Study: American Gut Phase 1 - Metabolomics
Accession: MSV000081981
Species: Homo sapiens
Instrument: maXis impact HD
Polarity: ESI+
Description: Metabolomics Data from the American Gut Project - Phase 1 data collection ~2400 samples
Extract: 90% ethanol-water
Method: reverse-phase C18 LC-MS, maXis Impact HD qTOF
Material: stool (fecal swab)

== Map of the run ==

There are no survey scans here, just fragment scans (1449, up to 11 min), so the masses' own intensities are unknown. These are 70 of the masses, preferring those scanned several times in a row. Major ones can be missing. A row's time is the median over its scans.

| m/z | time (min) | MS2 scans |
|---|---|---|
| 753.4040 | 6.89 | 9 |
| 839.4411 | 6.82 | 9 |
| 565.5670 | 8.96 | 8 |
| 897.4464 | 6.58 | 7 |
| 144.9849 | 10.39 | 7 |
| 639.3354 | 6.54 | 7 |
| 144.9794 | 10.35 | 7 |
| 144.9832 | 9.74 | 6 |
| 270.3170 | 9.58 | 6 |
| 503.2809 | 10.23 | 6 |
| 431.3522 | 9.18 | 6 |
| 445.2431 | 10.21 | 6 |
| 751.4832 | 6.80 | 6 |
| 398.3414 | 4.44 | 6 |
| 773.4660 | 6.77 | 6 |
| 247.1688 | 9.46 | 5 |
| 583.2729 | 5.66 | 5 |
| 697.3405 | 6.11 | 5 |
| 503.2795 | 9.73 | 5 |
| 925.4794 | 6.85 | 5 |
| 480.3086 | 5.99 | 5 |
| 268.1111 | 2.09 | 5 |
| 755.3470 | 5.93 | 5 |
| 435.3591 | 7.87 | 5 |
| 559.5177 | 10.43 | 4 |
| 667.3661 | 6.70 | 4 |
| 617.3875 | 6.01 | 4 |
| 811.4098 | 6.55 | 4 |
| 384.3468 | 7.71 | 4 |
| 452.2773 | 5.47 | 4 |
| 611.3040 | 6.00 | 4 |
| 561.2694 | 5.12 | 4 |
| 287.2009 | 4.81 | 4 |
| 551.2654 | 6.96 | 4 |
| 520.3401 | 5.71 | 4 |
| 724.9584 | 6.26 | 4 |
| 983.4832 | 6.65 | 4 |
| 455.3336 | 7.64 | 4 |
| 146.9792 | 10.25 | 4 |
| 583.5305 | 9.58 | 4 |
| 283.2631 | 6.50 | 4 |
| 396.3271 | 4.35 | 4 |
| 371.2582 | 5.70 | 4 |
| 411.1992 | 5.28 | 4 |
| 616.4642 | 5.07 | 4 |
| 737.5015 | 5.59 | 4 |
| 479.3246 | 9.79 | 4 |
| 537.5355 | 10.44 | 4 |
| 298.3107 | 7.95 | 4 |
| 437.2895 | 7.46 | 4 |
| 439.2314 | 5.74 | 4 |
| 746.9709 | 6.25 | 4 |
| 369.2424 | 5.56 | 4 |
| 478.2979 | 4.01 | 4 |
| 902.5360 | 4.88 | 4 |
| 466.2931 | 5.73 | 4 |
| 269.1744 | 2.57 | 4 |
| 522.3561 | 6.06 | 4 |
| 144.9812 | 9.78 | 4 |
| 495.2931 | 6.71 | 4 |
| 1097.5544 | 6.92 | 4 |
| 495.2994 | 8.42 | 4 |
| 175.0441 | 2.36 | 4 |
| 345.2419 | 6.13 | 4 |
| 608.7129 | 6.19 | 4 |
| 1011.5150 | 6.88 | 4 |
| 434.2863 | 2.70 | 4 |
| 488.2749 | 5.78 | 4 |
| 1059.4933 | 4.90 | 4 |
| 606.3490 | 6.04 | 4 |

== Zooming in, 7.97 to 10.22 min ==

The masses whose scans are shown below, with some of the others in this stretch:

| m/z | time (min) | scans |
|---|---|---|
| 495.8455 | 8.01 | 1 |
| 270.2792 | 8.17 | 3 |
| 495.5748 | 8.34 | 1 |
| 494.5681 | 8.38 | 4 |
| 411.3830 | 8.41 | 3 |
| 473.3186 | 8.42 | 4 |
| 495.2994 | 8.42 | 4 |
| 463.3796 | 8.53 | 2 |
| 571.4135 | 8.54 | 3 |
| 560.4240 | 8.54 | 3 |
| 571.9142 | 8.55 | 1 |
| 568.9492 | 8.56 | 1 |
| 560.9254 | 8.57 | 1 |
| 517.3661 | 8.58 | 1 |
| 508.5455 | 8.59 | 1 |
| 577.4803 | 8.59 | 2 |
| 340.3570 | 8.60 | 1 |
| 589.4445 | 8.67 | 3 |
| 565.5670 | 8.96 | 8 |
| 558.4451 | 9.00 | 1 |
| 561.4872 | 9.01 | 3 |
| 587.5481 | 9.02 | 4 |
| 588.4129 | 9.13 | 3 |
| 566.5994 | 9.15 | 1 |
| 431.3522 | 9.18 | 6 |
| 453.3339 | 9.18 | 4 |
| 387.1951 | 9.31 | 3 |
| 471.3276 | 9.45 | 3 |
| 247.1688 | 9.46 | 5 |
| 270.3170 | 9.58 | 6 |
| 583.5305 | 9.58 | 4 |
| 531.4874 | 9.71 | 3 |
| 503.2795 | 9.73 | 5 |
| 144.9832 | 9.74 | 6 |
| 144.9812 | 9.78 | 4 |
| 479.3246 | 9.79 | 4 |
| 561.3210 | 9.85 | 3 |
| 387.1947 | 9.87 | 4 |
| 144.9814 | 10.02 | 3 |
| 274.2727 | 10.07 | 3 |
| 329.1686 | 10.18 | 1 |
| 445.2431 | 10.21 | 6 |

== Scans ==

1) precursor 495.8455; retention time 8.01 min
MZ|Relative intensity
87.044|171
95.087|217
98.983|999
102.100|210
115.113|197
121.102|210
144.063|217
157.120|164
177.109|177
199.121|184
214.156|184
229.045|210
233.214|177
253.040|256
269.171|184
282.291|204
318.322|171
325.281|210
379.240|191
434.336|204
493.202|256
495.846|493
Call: Low-mass fragments fit 121.102 C9H13+, 87.044 C4H7O2+. Formula: undetermined. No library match.

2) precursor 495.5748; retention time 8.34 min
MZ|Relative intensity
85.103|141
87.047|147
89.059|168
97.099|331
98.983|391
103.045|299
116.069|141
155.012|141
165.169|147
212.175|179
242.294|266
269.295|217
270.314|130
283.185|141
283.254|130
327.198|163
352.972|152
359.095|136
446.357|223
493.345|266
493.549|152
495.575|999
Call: Low-mass fragments fit 89.059 C4H9O2+. Possible markers: 89.059 (polyethylene glycol unit). Formula: undetermined. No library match.

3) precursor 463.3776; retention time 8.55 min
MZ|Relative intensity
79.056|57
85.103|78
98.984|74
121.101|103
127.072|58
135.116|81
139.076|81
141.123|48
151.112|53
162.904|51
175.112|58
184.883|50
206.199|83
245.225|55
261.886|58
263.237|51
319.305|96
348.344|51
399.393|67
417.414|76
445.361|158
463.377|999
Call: Tentative composition C29H51O4+.

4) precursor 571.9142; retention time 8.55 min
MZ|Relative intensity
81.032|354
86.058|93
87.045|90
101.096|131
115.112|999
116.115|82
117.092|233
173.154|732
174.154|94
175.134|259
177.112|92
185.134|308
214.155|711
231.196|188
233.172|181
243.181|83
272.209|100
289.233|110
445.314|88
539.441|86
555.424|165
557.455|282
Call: Low-mass fragments fit 173.154 C10H21O2+, 117.092 C6H13O2+, 115.112 C7H15O+. Formula: undetermined. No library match.

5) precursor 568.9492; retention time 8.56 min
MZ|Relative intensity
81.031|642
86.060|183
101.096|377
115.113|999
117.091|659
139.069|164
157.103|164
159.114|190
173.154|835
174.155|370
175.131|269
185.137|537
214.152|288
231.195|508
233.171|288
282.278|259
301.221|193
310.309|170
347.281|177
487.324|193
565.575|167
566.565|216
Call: Low-mass fragments fit 173.154 C10H21O2+, 117.091 C6H13O2+, 101.096 C6H13O+, 86.060 C4H8NO+. Formula: undetermined. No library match.

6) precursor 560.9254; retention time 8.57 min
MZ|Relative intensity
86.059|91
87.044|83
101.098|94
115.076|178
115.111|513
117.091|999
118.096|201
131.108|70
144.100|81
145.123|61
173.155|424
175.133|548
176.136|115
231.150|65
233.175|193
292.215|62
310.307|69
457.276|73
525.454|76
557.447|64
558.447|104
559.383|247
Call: Low-mass fragments fit 145.123 C8H17O2+, 115.076 C6H11O2+, 87.044 C4H7O2+. Formula: undetermined. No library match.

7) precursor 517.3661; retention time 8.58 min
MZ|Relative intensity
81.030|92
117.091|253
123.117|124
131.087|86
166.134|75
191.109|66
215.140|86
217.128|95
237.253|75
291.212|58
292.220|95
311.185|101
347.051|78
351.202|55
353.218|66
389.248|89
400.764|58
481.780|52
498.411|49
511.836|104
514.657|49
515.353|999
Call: Low-mass fragments fit 123.117 C9H15+, 117.091 C6H13O2+. Formula: undetermined. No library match.

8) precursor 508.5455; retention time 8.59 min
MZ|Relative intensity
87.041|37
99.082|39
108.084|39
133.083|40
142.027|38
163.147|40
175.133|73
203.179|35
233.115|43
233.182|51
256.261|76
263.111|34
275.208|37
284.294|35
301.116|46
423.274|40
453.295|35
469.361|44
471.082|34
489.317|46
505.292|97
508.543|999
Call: Tentative composition C34H70NO+. A better scan would help confirm this.

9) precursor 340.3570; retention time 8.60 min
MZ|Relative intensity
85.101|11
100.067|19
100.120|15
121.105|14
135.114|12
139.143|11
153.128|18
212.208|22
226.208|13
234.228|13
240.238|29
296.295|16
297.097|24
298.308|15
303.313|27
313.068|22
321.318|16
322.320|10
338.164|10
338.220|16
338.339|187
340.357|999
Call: Composition C22H46NO+; not identified further. A better scan would help confirm this.

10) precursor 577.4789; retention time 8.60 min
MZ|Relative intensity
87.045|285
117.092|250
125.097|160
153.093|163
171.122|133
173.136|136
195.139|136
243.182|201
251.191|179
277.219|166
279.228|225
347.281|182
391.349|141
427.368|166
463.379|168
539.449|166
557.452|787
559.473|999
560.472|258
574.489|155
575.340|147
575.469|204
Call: Composition C36H65O5+; not identified further. A better scan would help confirm this.

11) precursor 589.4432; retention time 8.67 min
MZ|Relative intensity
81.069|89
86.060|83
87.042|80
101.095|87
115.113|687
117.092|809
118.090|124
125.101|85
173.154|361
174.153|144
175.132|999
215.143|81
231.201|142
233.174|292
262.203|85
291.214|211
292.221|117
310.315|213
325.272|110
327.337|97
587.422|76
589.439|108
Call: Tentative composition C36H61O6+. A better scan would help confirm this.
Peaks: m/z 589.439 C36H61O6+ precursor; m/z 325.272 C20H37O3+; m/z 291.214 C15H31O5+; m/z 233.174 C12H25O4+; m/z 215.143 C15H19O+; m/z 175.132 C9H19O3+; m/z 173.154 C10H21O2+; m/z 117.092 C6H13O2+; m/z 101.095 C6H13O+; m/z 81.069 C6H9+

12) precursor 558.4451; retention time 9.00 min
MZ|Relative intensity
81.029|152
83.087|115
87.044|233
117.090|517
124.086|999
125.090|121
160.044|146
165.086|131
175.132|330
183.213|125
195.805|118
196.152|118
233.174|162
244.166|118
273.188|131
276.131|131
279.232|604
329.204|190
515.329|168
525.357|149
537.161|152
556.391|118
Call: Low-mass fragments fit 124.086 C6H10N3+, 87.044 C4H7O2+. Formula: undetermined. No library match.

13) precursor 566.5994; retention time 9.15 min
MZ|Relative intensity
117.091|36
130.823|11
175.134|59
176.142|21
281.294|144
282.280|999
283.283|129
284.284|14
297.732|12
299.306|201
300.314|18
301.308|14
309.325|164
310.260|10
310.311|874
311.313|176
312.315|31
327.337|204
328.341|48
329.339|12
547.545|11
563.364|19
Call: Formula candidates: C36H76N3O+, score 0.10. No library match.

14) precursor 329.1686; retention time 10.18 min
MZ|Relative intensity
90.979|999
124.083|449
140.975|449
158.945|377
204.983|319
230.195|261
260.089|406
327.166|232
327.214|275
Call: Tentative composition C19H25N2OS+.

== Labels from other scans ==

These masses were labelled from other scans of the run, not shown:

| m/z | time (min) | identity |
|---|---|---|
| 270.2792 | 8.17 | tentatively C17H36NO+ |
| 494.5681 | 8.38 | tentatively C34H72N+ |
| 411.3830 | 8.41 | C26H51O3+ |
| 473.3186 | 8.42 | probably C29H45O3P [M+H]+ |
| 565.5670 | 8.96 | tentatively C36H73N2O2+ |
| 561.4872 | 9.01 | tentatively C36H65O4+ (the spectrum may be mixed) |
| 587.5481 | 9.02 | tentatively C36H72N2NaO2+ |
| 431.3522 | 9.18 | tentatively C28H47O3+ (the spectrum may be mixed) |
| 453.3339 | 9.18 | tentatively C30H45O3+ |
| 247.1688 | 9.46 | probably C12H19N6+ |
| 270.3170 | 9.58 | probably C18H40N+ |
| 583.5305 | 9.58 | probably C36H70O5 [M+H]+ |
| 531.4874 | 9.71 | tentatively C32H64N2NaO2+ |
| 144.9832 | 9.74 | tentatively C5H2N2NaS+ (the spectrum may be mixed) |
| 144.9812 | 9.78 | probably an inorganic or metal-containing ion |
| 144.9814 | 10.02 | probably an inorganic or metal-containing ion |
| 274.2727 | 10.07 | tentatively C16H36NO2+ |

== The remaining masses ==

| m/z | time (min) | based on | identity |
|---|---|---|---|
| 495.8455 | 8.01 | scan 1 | unknown |
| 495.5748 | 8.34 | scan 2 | unknown |
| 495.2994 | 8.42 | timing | probably [M+Na]+ of the molecule that gives 473.3186 (C29H45O3P) |
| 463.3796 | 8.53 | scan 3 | tentatively C29H51O4+ |
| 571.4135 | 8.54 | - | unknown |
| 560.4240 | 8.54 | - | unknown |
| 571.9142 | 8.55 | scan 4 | unknown |
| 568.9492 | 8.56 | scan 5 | unknown |
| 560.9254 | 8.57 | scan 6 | unknown |
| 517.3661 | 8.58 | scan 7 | unknown |
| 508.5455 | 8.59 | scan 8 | tentatively C34H70NO+ |
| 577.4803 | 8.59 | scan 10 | probably C36H65O5+ |
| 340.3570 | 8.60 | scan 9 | probably C22H46NO+ |
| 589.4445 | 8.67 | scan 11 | tentatively C36H61O6+ |
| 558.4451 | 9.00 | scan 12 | unknown |
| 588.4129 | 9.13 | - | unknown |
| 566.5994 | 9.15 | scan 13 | unknown |
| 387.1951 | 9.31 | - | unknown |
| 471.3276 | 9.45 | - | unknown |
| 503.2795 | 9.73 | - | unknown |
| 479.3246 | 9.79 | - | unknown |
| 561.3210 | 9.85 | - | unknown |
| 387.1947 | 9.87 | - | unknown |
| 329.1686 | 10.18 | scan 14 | tentatively C19H25N2OS+ |
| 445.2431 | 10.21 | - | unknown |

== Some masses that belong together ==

- At 8.42 min, 2 masses probably come from one molecule, C29H45O3P: 473.3186 [M+H]+ and 495.2994 [M+Na]+.